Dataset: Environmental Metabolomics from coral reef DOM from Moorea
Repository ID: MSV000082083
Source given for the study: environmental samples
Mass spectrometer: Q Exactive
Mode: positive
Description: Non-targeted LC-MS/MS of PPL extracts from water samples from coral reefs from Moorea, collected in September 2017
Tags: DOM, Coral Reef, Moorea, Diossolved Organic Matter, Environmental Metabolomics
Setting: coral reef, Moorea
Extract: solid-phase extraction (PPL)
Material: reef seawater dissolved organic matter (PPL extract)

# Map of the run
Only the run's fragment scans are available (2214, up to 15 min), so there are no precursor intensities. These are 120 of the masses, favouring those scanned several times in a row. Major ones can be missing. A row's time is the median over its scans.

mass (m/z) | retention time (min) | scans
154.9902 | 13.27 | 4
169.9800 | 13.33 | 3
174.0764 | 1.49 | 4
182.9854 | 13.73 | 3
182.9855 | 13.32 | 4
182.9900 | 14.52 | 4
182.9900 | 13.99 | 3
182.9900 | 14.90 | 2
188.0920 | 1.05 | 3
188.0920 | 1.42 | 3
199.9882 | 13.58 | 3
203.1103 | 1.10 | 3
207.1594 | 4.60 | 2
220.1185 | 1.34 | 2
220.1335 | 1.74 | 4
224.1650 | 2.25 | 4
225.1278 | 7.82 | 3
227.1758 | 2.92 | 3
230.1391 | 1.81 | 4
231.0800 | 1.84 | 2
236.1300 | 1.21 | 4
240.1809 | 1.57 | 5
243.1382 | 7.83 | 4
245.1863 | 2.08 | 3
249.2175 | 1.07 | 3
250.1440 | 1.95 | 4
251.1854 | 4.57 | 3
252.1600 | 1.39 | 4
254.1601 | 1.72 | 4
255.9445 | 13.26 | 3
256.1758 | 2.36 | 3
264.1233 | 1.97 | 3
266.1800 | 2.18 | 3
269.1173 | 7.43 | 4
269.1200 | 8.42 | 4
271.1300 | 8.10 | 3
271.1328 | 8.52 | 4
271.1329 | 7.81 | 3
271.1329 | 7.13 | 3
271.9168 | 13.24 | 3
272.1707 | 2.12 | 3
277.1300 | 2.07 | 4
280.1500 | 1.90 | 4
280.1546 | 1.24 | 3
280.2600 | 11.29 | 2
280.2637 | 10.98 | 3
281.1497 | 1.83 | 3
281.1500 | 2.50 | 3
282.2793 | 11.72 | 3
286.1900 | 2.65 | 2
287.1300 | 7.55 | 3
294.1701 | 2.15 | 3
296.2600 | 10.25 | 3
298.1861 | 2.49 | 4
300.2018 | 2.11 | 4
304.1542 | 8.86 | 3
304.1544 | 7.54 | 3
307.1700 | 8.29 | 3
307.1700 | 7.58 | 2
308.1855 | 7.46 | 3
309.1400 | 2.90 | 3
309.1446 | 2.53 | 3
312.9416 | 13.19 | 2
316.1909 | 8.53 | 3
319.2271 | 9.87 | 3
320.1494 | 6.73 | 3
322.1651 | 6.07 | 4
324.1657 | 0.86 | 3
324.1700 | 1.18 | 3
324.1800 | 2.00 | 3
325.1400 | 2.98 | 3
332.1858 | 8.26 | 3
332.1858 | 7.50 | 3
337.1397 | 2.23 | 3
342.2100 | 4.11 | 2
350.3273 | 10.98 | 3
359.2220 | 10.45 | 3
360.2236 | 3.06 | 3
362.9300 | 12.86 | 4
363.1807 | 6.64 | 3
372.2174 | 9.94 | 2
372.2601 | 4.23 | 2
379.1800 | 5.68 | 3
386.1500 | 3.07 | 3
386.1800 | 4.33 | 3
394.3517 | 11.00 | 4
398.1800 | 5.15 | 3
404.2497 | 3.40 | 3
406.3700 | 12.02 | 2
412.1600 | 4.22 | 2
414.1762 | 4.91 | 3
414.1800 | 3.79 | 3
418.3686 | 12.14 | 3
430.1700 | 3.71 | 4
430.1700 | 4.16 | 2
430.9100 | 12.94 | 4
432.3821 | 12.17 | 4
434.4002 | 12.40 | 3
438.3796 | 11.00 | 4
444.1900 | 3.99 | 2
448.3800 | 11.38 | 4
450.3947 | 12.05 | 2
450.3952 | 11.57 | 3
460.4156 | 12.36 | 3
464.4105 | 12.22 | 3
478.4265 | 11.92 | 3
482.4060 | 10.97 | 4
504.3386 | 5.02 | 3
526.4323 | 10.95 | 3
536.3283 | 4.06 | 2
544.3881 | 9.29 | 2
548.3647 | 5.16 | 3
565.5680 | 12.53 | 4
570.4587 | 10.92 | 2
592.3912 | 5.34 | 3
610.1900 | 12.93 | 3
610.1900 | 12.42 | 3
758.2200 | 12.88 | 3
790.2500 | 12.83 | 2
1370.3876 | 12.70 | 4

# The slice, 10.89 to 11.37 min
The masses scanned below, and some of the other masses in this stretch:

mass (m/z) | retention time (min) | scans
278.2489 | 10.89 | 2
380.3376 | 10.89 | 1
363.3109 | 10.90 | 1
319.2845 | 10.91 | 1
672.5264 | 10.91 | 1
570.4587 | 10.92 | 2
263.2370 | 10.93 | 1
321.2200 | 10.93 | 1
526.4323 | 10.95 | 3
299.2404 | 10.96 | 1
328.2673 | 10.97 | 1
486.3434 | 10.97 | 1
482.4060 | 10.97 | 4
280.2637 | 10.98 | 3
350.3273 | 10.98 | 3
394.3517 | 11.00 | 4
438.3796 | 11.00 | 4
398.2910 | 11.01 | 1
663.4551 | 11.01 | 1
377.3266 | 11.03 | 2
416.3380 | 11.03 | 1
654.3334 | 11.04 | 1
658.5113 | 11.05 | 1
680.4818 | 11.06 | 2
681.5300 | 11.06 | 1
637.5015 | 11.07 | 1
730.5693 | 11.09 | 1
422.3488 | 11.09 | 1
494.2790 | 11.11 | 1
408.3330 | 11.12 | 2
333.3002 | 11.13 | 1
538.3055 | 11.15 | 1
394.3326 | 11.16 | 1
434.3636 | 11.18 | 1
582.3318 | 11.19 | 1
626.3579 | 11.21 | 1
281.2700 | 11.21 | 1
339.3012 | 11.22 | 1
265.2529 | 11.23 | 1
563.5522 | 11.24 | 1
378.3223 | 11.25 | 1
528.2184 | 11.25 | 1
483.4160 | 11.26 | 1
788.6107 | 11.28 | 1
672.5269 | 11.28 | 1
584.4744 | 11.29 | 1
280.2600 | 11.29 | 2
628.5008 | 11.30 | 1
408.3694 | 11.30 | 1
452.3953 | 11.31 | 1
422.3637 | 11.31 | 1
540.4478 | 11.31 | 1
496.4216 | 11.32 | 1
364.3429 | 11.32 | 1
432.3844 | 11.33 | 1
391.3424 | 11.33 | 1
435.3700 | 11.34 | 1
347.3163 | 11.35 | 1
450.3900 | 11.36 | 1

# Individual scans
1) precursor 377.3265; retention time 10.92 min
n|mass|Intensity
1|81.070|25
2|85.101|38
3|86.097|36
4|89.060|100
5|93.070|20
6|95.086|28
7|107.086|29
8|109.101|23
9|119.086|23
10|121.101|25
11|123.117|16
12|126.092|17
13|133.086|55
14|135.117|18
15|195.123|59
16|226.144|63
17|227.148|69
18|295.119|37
Small ions: 135.117 C10H15+, 133.086 C6H13O3+, 123.117 C9H15+, 121.101 C9H13+, 119.086 C9H11+, 109.101 C8H13+, 107.086 C8H11+, 95.086 C7H11+, 93.070 C7H9+, 89.060 C4H9O2+, 86.097 C5H12N+, 85.101 C6H13+, 81.070 C6H9+. Often a marker: 133.086 (polyethylene glycol unit), 89.060 (polyethylene glycol unit), 86.097 (leucine or isoleucine immonium); isomers are possible. Formula: undetermined. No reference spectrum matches.

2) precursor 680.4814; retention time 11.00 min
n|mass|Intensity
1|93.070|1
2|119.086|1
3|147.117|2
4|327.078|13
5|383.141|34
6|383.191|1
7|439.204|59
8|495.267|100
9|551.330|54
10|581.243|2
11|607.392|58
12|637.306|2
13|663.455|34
[M+NH4]+ of C42H63O4P, probably Tris(2,4-di-tert-butylphenyl)phosphate, CC(C)(C)c1ccc(OP(=O)(Oc2ccc(C(C)(C)C)cc2C(C)(C)C)Oc2ccc(C(C)(C)C)cc2C(C)(C)C)c(C(C)(C)C)c1. Confidence 0.76.
Assigned peaks: m/z 327.078 C18H16O4P+; m/z 383.141 C22H24O4P+; m/z 439.204 C26H32O4P+; m/z 495.267 C30H40O4P+ loss of C12H27N; m/z 551.330 C34H48O4P+ loss of C8H19N; m/z 607.392 C38H56O4P+ loss of C4H11N; m/z 663.455 C42H64O4P+ loss of NH3
Chance of each structure for C42H63O4P [M+NH4]+: Tris(2,4-di-tert-butylphenyl)phosphate, CC(C)(C)c1ccc(OP(=O)(Oc2ccc(C(C)(C)C)cc2C(C)(C)C)Oc2ccc(C(C)(C)C)cc2C(C)(C)C)c(C(C)(C)C)c1, p=0.76; other, p=0.24

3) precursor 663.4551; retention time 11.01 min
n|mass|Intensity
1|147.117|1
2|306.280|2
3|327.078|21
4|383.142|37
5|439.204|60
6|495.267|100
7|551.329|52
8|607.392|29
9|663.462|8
Elutes with scan 2, and together they fit one molecule, C42H63O4P, as [M+NH4]+ there and [M+H]+ here. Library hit: Tris(2,4-di-tert-butylphenyl)phosphate; C42H63O4P; [M+H]+; CC(C)(C)c1ccc(OP(=O)(Oc2ccc(C(C)(C)C)cc2C(C)(C)C)Oc2ccc(C(C)(C)C)cc2C(C)(C)C)c(C(C)(C)C)c1.
Assigned peaks: m/z 383.142 C22H24O4P+; m/z 439.204 C26H32O4P+; m/z 495.267 C30H40O4P+ loss of C12H24; m/z 551.329 C34H48O4P+ loss of C8H16; m/z 607.392 C38H56O4P+ loss of C4H8; m/z 663.462 C42H64O4P+ precursor

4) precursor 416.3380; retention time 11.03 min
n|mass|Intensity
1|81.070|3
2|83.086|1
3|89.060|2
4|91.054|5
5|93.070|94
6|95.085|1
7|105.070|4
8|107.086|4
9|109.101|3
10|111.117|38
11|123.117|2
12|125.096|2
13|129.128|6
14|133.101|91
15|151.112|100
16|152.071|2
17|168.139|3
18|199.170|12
Formula only (level 4): ion C23H46NO5+; adduct uncertain.
Assigned peaks: m/z 91.054 C7H7+; m/z 93.070 C7H9+; m/z 105.070 C8H9+; m/z 111.117 C8H15+; m/z 129.128 C8H17O+; m/z 133.101 C10H13+; m/z 151.112 C10H15O+; m/z 199.170 C12H23O2+

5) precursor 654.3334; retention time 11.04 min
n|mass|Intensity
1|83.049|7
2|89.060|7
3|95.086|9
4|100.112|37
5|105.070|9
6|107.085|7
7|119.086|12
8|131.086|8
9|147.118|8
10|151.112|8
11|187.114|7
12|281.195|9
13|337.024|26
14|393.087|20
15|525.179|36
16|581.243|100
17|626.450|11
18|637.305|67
Best ion formula, uncertain: C33H54NO8P2+. Confidence 0.77.
Assigned peaks: m/z 83.049 C5H7O+; m/z 95.086 C7H11+; m/z 105.070 C8H9+; m/z 107.085 C8H11+; m/z 119.086 C9H11+; m/z 131.086 C10H11+; m/z 147.118 C11H15+; m/z 151.112 C10H15O+; m/z 337.024 C11H15O8P2+; m/z 393.087 C15H23O8P2+; m/z 581.243 C29H43O8P2+ loss of C4H11N; m/z 637.305 C33H51O8P2+ loss of NH3

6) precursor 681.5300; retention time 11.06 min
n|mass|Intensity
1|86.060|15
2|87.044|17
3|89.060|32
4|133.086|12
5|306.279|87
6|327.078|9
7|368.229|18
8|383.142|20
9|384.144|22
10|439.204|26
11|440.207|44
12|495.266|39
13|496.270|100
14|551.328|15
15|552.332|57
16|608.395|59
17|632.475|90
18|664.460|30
Small ions: 133.086 C6H13O3+, 89.060 C4H9O2+, 87.044 C4H7O2+, 86.060 C4H8NO+. Often a marker: 89.060 (polyethylene glycol unit); isomers are possible. Formula: undetermined. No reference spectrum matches.

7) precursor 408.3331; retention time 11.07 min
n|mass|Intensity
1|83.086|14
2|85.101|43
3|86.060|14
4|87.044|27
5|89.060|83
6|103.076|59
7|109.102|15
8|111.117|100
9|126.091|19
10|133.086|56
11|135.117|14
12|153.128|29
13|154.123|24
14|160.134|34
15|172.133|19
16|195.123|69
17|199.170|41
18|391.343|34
Best ion formula, uncertain: C21H46NO6+. Confidence 0.67.
Assigned peaks: m/z 83.086 C6H11+; m/z 85.101 C6H13+; m/z 87.044 C4H7O2+; m/z 103.076 C5H11O2+; m/z 109.102 C8H13+; m/z 111.117 C8H15+; m/z 135.117 C10H15+; m/z 153.128 C10H17O+; m/z 154.123 C9H16NO+; m/z 160.134 C8H18NO2+; m/z 172.133 C9H18NO2+; m/z 195.123 C8H19O5+; m/z 199.170 C12H23O2+

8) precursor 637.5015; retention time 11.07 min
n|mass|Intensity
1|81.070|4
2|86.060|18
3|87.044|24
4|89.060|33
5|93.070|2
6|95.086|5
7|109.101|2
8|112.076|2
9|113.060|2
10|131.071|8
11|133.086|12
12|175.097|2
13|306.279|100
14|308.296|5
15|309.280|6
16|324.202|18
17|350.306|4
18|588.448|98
Small ions: 133.086 C6H13O3+, 131.071 C6H11O3+, 95.086 C7H11+, 89.060 C4H9O2+, 87.044 C4H7O2+, 86.060 C4H8NO+. Often a marker: 89.060 (polyethylene glycol unit); isomers are possible. Formula: undetermined. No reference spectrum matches.

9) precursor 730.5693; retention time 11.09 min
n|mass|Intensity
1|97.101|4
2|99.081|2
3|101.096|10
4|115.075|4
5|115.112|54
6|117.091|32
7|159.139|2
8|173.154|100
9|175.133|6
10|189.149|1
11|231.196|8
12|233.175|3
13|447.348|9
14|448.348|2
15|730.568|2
C37H80NO12+; most likely C37H76O12 as [M+NH4]+. No structure assigned. Confidence 0.91.
Assigned peaks: m/z 97.101 C7H13+; m/z 101.096 C6H13O+; m/z 115.075 C6H11O2+; m/z 115.112 C7H15O+; m/z 117.091 C6H13O2+; m/z 173.154 C10H21O2+; m/z 175.133 C9H19O3+; m/z 231.196 C13H27O3+; m/z 730.568 C37H80NO12+ precursor
Chance of each structure for C37H76O12 [M+NH4]+: CCCCOCC(C)OCC(C)OCC(C)OCC(C)OCC(C)OCC(C)OCC(C)OCC(C)OCC(C)OCC(C)OCC(C)O, p=0.38; CCCCOC(C)COC(C)COC(C)COC(C)COC(C)COC(C)COC(C)COC(C)COC(C)COC(C)COC(C)CO, p=0.13; CCCCOCCCOCCCOCCCOCCCOCCCOCCCOCCCOCCCOCCCOCCCOCCCO, p=0.03; other, p=0.46

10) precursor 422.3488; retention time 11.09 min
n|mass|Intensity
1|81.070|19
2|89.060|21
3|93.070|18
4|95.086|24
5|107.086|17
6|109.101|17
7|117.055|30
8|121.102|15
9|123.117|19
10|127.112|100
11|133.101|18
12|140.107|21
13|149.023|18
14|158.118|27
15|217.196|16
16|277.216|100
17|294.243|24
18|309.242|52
Best ion formula, uncertain: C22H48NO6+. This scan alone may not settle the call. Confidence 0.71.
Assigned peaks: m/z 81.070 C6H9+; m/z 93.070 C7H9+; m/z 95.086 C7H11+; m/z 107.086 C8H11+; m/z 109.101 C8H13+; m/z 117.055 C5H9O3+; m/z 121.102 C9H13+; m/z 123.117 C9H15+; m/z 127.112 C8H15O+; m/z 133.101 C10H13+; m/z 158.118 C8H16NO2+; m/z 217.196 C16H25+; m/z 309.242 C19H33O3+

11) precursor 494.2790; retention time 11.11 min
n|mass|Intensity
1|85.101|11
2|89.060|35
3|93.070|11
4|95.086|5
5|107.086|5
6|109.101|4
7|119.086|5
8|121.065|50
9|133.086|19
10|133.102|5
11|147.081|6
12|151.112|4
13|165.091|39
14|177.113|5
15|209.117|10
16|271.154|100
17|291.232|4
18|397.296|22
C23H44NO8S+; most likely C23H40O8S as [M+NH4]+. No structure assigned. Confidence 0.97.
Assigned peaks: m/z 85.101 C6H13+; m/z 89.060 C4H9O2+; m/z 93.070 C7H9+; m/z 95.086 C7H11+; m/z 107.086 C8H11+; m/z 109.101 C8H13+; m/z 119.086 C9H11+; m/z 121.065 C8H9O+; m/z 133.086 C6H13O3+; m/z 133.102 C10H13+; m/z 147.081 C10H11O+; m/z 151.112 C10H15O+; m/z 165.091 C10H13O2+; m/z 177.113 C8H17O4+; m/z 209.117 C12H17O3+; m/z 271.154 C14H23O5+; m/z 397.296 C23H41O5+ loss of H3NO3S

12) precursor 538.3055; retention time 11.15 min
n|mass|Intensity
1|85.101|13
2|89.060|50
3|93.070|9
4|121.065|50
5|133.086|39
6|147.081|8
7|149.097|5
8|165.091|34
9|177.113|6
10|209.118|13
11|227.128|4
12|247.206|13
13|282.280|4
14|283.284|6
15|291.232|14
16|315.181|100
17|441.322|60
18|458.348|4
Tentatively CCCCCCCCCc1ccc(OCCOCCOCCOCCOCCOS(=O)(=O)O)cc1 or a related isomer (C25H44O9S, [M+NH4]+). Confidence 0.51.
Assigned peaks: m/z 85.101 C6H13+; m/z 89.060 C4H9O2+; m/z 93.070 C7H9+; m/z 121.065 C8H9O+; m/z 133.086 C6H13O3+; m/z 147.081 C10H11O+; m/z 149.097 C10H13O+; m/z 165.091 C10H13O2+; m/z 177.113 C8H17O4+; m/z 209.118 C12H17O3+; m/z 247.206 C17H27O+; m/z 282.280 C18H36NO+; m/z 291.232 C19H31O2+; m/z 315.181 C16H27O6+; m/z 441.322 C25H45O6+ loss of H3NO3S; m/z 458.348 C25H48NO6+ loss of SO3
Chance of each structure for C25H44O9S [M+NH4]+: CCCCCCCCCc1ccc(OCCOCCOCCOCCOCCOS(=O)(=O)O)cc1, p=0.29; CCCCCCC(C)(C)c1ccc(OCCOCCOCCOCCOCCOS(=O)(=O)O)cc1 (in silico), p=0.09; other, p=0.62

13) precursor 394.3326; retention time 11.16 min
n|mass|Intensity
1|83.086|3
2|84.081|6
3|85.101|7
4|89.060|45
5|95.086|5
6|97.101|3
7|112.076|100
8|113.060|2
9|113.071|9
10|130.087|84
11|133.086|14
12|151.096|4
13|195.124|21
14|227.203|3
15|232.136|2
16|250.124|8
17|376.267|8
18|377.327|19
C24H44NO3+; most likely C24H43NO3 as [M+H]+. No structure assigned. Confidence 0.84.
Assigned peaks: m/z 84.081 C5H10N+; m/z 85.101 C6H13+; m/z 95.086 C7H11+; m/z 112.076 C6H10NO+; m/z 130.087 C6H12NO2+

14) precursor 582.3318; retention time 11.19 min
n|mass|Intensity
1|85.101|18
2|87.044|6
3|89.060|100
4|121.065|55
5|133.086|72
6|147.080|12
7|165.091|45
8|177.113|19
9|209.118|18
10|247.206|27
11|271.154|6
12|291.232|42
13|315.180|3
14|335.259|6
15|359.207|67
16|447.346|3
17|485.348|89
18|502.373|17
C27H52NO10S+; most likely C27H48O10S as [M+NH4]+. No structure assigned. Confidence 0.97.
Assigned peaks: m/z 85.101 C6H13+; m/z 87.044 C4H7O2+; m/z 89.060 C4H9O2+; m/z 121.065 C8H9O+; m/z 133.086 C6H13O3+; m/z 147.080 C10H11O+; m/z 165.091 C10H13O2+; m/z 177.113 C8H17O4+; m/z 209.118 C12H17O3+; m/z 247.206 C17H27O+; m/z 271.154 C14H23O5+; m/z 291.232 C19H31O2+; m/z 335.259 C21H35O3+; m/z 359.207 C18H31O7+; m/z 485.348 C27H49O7+ loss of H3NO3S; m/z 502.373 C27H52NO7+ loss of SO3
Chance of each structure for C27H48O10S [M+NH4]+: CCCCCCCCCc1ccc(OCCOCCOCCOCCOCCOCCOS(=O)(=O)O)cc1, p=0.12; CCCCCCC(C)(C)c1ccc(OCCOCCOCCOCCOCCOCCOS(=O)(=O)O)cc1 (in silico), p=0.04; other, p=0.84

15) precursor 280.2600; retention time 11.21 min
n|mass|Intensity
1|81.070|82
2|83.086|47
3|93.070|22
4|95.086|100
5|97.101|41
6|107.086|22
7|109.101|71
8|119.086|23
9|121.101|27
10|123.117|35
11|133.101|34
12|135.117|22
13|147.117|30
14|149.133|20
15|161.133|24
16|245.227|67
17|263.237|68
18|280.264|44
Formula: undetermined. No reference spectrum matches.

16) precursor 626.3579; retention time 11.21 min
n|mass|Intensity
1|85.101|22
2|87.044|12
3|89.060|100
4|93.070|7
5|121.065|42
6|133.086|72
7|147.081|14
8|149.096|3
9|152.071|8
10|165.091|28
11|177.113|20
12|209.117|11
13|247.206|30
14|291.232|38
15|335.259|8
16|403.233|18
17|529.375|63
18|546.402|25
Best ion formula, uncertain: C29H56NO11S+. Confidence 0.88.
Assigned peaks: m/z 85.101 C6H13+; m/z 87.044 C4H7O2+; m/z 89.060 C4H9O2+; m/z 93.070 C7H9+; m/z 121.065 C8H9O+; m/z 133.086 C6H13O3+; m/z 147.081 C10H11O+; m/z 152.071 C8H10NO2+; m/z 165.091 C10H13O2+; m/z 177.113 C8H17O4+; m/z 209.117 C12H17O3+; m/z 247.206 C17H27O+; m/z 291.232 C19H31O2+; m/z 335.259 C21H35O3+; m/z 403.233 C20H35O8+; m/z 529.375 C29H53O8+ loss of H3NO3S; m/z 546.402 C29H56NO8+ loss of SO3

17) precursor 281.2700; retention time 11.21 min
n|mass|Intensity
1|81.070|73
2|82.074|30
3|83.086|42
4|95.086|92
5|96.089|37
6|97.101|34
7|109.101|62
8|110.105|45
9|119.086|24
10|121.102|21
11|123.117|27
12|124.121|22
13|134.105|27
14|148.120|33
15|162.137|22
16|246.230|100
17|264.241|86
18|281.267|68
Small ions: 81.070 C6H9+. Formula: undetermined. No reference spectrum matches.

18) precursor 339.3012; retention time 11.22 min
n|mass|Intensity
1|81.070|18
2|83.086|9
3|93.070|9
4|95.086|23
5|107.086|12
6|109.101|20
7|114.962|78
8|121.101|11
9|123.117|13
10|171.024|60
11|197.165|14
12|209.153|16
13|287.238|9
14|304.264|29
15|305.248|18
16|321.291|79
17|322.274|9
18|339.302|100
C20H39N2O2+; most likely C20H38N2O2 as [M+H]+. No structure assigned. This scan alone may not settle the call. Confidence 0.80.
Assigned peaks: m/z 81.070 C6H9+; m/z 83.086 C6H11+; m/z 93.070 C7H9+; m/z 95.086 C7H11+; m/z 107.086 C8H11+; m/z 109.101 C8H13+; m/z 121.101 C9H13+; m/z 123.117 C9H15+; m/z 197.165 C11H21N2O+ loss of C9H18O; m/z 209.153 C13H21O2+ loss of C7H18N2; m/z 304.264 C20H34NO+ loss of H2O + NH3; m/z 321.291 C20H37N2O+ loss of H2O; m/z 322.274 C20H36NO2+ loss of NH3; m/z 339.302 C20H39N2O2+ precursor

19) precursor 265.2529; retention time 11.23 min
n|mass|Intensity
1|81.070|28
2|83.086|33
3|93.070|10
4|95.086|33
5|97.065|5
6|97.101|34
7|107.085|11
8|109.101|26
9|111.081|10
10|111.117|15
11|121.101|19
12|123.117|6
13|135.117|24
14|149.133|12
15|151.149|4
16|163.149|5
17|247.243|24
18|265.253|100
Ion formula C18H33O+; adduct and structure open. Confidence 1.00.
Assigned peaks: m/z 81.070 C6H9+ loss of C12H24O; m/z 83.086 C6H11+ loss of C12H22O; m/z 93.070 C7H9+ loss of C11H24O; m/z 95.086 C7H11+ loss of C11H22O; m/z 97.065 C6H9O+ loss of C12H24; m/z 97.101 C7H13+ loss of C11H20O; m/z 107.085 C8H11+ loss of C10H22O; m/z 109.101 C8H13+ loss of C10H20O; m/z 111.081 C7H11O+ loss of C11H22; m/z 111.117 C8H15+ loss of C10H18O; m/z 121.101 C9H13+ loss of C9H20O; m/z 123.117 C9H15+ loss of C9H18O; m/z 135.117 C10H15+ loss of C8H18O; m/z 149.133 C11H17+ loss of C7H16O; m/z 151.149 C11H19+ loss of C7H14O; m/z 163.149 C12H19+ loss of C6H14O; m/z 247.243 C18H31+ loss of H2O; m/z 265.253 C18H33O+ precursor

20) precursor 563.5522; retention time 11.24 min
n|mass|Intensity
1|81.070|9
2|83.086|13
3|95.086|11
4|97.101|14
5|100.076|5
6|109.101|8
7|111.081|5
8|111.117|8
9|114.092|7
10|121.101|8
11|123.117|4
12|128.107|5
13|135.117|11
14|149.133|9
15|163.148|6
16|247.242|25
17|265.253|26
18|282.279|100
Ion formula C36H71N2O2+; adduct and structure open. Confidence 1.00. Likely class: Fatty Acyls.
Assigned peaks: m/z 81.070 C6H9+; m/z 83.086 C6H11+; m/z 95.086 C7H11+; m/z 97.101 C7H13+; m/z 100.076 C5H10NO+; m/z 109.101 C8H13+; m/z 111.081 C7H11O+; m/z 111.117 C8H15+; m/z 114.092 C6H12NO+; m/z 121.101 C9H13+; m/z 123.117 C9H15+; m/z 128.107 C7H14NO+; m/z 135.117 C10H15+; m/z 149.133 C11H17+; m/z 163.148 C12H19+; m/z 247.242 C18H31+; m/z 265.253 C18H33O+; m/z 282.279 C18H36NO+

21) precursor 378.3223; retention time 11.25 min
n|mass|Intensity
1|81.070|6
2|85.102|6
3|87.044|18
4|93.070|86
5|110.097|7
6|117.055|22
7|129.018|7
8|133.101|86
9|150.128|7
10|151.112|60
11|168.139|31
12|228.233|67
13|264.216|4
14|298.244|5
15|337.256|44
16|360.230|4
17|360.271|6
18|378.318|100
Formula candidates: C20H44NO5+ 0.75. If C20H44NO5+: assigned ions: 228.233 C14H30NO+, 168.139 C10H18NO+, 151.112 C10H15O+, 150.128 C10H16N+, 133.101 C10H13+, 117.055 C5H9O3+, 93.070 C7H9+, 87.044 C4H7O2+, 85.102 C6H13+, 81.070 C6H9+. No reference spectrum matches.

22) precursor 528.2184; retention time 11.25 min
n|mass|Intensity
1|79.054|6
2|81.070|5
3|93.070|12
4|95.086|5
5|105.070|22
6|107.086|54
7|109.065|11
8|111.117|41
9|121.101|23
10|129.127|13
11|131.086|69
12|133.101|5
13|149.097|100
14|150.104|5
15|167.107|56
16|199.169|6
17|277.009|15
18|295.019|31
Small ions: 167.107 C10H15O2+, 149.097 C10H13O+, 131.086 C10H11+, 129.127 C8H17O+, 121.101 C9H13+, 111.117 C8H15+, 109.065 C7H9O+, 107.086 C8H11+, 105.070 C8H9+, 95.086 C7H11+, 93.070 C7H9+, 79.054 C6H7+. Formula candidates: C23H34N3O11+ 0.09. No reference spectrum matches.

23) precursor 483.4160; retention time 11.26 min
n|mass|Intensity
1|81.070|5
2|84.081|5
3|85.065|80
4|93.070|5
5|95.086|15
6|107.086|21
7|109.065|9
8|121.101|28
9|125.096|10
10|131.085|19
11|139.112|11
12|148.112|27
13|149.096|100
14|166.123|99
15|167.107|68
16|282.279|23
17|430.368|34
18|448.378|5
C28H55N2O4+; most likely C28H51NO4 as [M+NH4]+. No structure assigned. Confidence 0.79.
Assigned peaks: m/z 81.070 C6H9+; m/z 84.081 C5H10N+; m/z 85.065 C5H9O+; m/z 93.070 C7H9+; m/z 95.086 C7H11+; m/z 107.086 C8H11+; m/z 109.065 C7H9O+; m/z 121.101 C9H13+; m/z 125.096 C8H13O+; m/z 131.085 C10H11+; m/z 139.112 C9H15O+; m/z 148.112 C10H14N+; m/z 149.096 C10H13O+; m/z 166.123 C10H16NO+; m/z 167.107 C10H15O2+; m/z 282.279 C18H36NO+; m/z 430.368 C28H48NO2+ loss of 2 H2O + NH3; m/z 448.378 C28H50NO3+ loss of H2O + NH3

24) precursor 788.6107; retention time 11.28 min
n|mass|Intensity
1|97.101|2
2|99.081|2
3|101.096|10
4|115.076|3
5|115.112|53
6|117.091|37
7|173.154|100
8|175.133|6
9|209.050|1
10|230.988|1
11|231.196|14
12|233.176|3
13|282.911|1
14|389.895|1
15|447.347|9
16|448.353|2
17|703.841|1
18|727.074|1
C40H86NO13+; most likely C40H82O13 as [M+NH4]+. No structure assigned. Confidence 0.88.
Assigned peaks: m/z 101.096 C6H13O+; m/z 115.112 C7H15O+; m/z 117.091 C6H13O2+; m/z 173.154 C10H21O2+; m/z 175.133 C9H19O3+; m/z 231.196 C13H27O3+
Chance of each structure for C40H82O13 [M+NH4]+: CCCCOCC(C)OCC(C)OCC(C)OCC(C)OCC(C)OCC(C)OCC(C)OCC(C)OCC(C)OCC(C)OCC(C)OCC(C)O, p=0.49; CCCCOC(C)COC(C)COC(C)COC(C)COC(C)COC(C)COC(C)COC(C)COC(C)COC(C)COC(C)COC(C)CO, p=0.15; other, p=0.36

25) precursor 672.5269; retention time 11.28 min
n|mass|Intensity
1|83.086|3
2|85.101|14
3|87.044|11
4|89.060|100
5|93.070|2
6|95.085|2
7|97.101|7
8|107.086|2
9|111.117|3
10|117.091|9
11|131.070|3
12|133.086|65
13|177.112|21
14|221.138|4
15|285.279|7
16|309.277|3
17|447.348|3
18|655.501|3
C34H74NO11+; most likely C34H70O11 as [M+NH4]+. No structure assigned. Confidence 0.88.
Assigned peaks: m/z 85.101 C6H13+; m/z 87.044 C4H7O2+; m/z 89.060 C4H9O2+; m/z 97.101 C7H13+; m/z 117.091 C6H13O2+; m/z 133.086 C6H13O3+; m/z 177.112 C8H17O4+; m/z 285.279 C18H37O2+
Chance of each structure for C34H70O11 [M+NH4]+: CCCCCCCCCCCCCCOCCOCCOCCOCCOCCOCCOCCOCCOCCOCCO, p=0.28; CCCCCCCCCCCCC(C)OCCOCCOCCOCCOCCOCCOCCOCCOCCOCCO (in silico), p=0.05; other, p=0.67

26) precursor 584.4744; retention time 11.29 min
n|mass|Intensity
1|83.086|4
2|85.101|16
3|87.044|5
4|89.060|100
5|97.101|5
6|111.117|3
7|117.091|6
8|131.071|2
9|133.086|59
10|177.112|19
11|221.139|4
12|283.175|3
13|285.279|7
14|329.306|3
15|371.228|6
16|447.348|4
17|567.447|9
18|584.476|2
Tentatively CCCCCCCCCCCCCCOCCOCCOCCOCCOCCOCCOCCOCCO or a related isomer (C30H62O9, [M+NH4]+). Confidence 0.65. Likely class: Organooxygen compounds.
Assigned peaks: m/z 83.086 C6H11+; m/z 85.101 C6H13+; m/z 87.044 C4H7O2+; m/z 89.060 C4H9O2+; m/z 97.101 C7H13+; m/z 117.091 C6H13O2+; m/z 133.086 C6H13O3+; m/z 177.112 C8H17O4+; m/z 285.279 C18H37O2+; m/z 371.228 C16H35O9+; m/z 567.447 C30H63O9+ loss of NH3; m/z 584.476 C30H66NO9+ precursor

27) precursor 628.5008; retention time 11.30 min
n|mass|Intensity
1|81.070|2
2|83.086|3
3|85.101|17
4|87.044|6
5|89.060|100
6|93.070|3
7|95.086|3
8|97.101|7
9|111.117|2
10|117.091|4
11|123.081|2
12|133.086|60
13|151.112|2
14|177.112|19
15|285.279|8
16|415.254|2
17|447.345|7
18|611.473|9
Tentatively CCCCCCCCCCCCCCOCCOCCOCCOCCOCCOCCOCCOCCOCCO or a related isomer (C32H66O10, [M+NH4]+). Confidence 0.69.
Assigned peaks: m/z 85.101 C6H13+; m/z 87.044 C4H7O2+; m/z 89.060 C4H9O2+; m/z 97.101 C7H13+; m/z 133.086 C6H13O3+; m/z 177.112 C8H17O4+; m/z 285.279 C18H37O2+; m/z 611.473 C32H67O10+ loss of NH3

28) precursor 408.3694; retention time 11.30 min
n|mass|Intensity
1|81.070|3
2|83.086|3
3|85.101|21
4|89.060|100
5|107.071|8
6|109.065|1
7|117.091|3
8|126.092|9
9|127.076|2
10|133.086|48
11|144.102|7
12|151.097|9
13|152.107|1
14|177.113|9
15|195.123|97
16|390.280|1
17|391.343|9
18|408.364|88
Small ions: 151.097 C6H15O4+, 144.102 C7H14NO2+, 133.086 C6H13O3+, 126.092 C7H12NO+, 107.071 C4H11O3+, 89.060 C4H9O2+, 85.101 C6H13+. Often a marker: 133.086 (polyethylene glycol unit), 89.060 (polyethylene glycol unit); isomers are possible. Formula: undetermined. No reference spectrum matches.

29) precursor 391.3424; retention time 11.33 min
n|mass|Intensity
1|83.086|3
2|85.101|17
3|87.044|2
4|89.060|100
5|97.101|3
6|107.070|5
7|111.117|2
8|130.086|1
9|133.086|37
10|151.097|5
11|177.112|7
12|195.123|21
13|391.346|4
[M+H]+ of C22H46O5; probably 2-[2-[2-(2-tetradecoxyethoxy)ethoxy]ethoxy]ethanol, CCCCCCCCCCCCCCOCCOCCOCCOCCO or a near isomer. Confidence 0.72. Likely class: Organooxygen compounds.
Assigned peaks: m/z 85.101 C6H13+; m/z 107.070 C4H11O3+; m/z 151.097 C6H15O4+; m/z 195.123 C8H19O5+ loss of C14H28; m/z 391.346 C22H47O5+ precursor

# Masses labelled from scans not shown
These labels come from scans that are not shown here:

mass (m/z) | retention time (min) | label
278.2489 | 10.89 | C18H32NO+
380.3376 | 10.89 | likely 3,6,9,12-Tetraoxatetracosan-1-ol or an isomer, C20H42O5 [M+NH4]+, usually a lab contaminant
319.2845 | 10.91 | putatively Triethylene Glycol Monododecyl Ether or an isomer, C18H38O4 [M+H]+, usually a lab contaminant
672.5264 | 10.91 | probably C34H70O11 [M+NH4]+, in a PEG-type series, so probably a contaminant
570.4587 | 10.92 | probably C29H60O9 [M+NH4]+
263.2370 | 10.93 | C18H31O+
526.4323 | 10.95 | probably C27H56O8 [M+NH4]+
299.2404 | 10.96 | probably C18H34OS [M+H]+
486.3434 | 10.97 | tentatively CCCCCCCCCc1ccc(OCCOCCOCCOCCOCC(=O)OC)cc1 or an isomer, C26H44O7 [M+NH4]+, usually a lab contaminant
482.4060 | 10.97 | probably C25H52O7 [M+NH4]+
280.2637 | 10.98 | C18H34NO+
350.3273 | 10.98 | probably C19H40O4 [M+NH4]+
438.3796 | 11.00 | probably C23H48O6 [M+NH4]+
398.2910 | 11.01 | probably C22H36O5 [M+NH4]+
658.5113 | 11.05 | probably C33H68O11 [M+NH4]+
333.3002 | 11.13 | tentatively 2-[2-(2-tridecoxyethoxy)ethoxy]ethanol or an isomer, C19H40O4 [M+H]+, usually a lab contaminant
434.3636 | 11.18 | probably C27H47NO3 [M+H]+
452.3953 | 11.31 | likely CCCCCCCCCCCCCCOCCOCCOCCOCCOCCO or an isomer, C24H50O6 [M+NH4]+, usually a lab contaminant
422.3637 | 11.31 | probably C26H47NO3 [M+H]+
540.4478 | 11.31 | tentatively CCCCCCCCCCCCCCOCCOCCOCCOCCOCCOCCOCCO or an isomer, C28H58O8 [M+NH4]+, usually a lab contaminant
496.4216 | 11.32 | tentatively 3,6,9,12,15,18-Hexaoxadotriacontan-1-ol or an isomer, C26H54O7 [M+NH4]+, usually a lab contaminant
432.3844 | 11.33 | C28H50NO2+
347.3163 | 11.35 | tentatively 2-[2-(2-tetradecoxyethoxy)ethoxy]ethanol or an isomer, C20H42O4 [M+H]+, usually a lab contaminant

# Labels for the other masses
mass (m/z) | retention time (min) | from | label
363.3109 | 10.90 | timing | probably [M+H]+ of the molecule that gives 380.3376 (likely 3,6,9,12-Tetraoxatetracosan-1-ol or an isomer), usually a lab contaminant
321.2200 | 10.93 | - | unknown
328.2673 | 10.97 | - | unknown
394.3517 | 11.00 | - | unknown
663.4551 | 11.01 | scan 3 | putatively Tris(2,4-di-tert-butylphenyl)phosphate, C42H63O4P [M+H]+, usually a lab contaminant
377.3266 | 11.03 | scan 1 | unknown
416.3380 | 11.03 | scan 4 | C23H46NO5+
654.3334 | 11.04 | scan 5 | tentatively C33H54NO8P2+
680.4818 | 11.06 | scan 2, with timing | probably [M+NH4]+ of the molecule that gives 663.4551 (putatively Tris(2,4-di-tert-butylphenyl)phosphate), usually a lab contaminant
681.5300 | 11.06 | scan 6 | unknown
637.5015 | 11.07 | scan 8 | unknown
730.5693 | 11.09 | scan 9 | probably C37H76O12 [M+NH4]+
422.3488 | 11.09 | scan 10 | tentatively C22H48NO6+
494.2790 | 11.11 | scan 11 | probably C23H40O8S [M+NH4]+
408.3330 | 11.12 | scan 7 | tentatively C21H46NO6+
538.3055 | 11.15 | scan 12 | tentatively CCCCCCCCCc1ccc(OCCOCCOCCOCCOCCOS(=O)(=O)O)cc1 or an isomer, C25H44O9S [M+NH4]+, usually a lab contaminant
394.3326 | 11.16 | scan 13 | probably C24H43NO3 [M+H]+
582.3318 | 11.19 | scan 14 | probably C27H48O10S [M+NH4]+
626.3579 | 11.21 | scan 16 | tentatively C29H56NO11S+
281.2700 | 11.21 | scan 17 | unknown
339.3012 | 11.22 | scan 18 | probably C20H38N2O2 [M+H]+
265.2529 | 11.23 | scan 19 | C18H33O+
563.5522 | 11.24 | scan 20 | C36H71N2O2+
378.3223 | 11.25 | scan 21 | unknown
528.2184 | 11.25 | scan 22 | unknown
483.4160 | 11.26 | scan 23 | probably C28H51NO4 [M+NH4]+
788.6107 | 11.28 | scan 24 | probably C40H82O13 [M+NH4]+
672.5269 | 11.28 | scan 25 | probably C34H70O11 [M+NH4]+, in a PEG-type series, so probably a contaminant
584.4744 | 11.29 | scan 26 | tentatively CCCCCCCCCCCCCCOCCOCCOCCOCCOCCOCCOCCOCCO or an isomer, C30H62O9 [M+NH4]+, usually a lab contaminant
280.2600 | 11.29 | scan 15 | unknown
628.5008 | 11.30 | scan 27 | tentatively CCCCCCCCCCCCCCOCCOCCOCCOCCOCCOCCOCCOCCOCCO or an isomer, C32H66O10 [M+NH4]+, usually a lab contaminant
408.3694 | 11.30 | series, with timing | probably [M+NH4]+ of the molecule that gives 391.3424 (C22H46O5), usually a lab contaminant
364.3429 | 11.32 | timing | probably [M+NH4]+ of the molecule that gives 347.3163 (tentatively 2-[2-(2-tetradecoxyethoxy)ethoxy]ethanol or an isomer), usually a lab contaminant
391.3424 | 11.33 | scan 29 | likely 2-[2-[2-(2-tetradecoxyethoxy)ethoxy]ethoxy]ethanol or an isomer, C22H46O5 [M+H]+, usually a lab contaminant
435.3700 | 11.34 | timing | probably [M+H]+ of the molecule that gives 452.3953 (likely CCCCCCCCCCCCCCOCCOCCOCCOCCOCCO or an isomer), usually a lab contaminant
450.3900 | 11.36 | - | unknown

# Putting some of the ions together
- At 10.89 min, 2 masses probably come from one molecule, likely 3,6,9,12-Tetraoxatetracosan-1-ol or an isomer (C20H42O5), usually a lab contaminant: 380.3376 [M+NH4]+ and 363.3109 [M+H]+.
- At 11.01 min, 2 masses probably come from one molecule, putatively Tris(2,4-di-tert-butylphenyl)phosphate (C42H63O4P), usually a lab contaminant: 663.4551 [M+H]+ and 680.4818 [M+NH4]+.
- At 11.31 min, 2 masses probably come from one molecule, likely CCCCCCCCCCCCCCOCCOCCOCCOCCOCCO or an isomer (C24H50O6), usually a lab contaminant: 452.3953 [M+NH4]+ and 435.3700 [M+H]+.
- At 11.33 min, 2 masses probably come from one molecule, likely 2-[2-[2-(2-tetradecoxyethoxy)ethoxy]ethoxy]ethanol or an isomer (C22H46O5), usually a lab contaminant: 391.3424 [M+H]+ and 408.3694 [M+NH4]+.
- At 11.35 min, 2 masses probably come from one molecule, tentatively 2-[2-(2-tetradecoxyethoxy)ethoxy]ethanol or an isomer (C20H42O4), usually a lab contaminant: 347.3163 [M+H]+ and 364.3429 [M+NH4]+.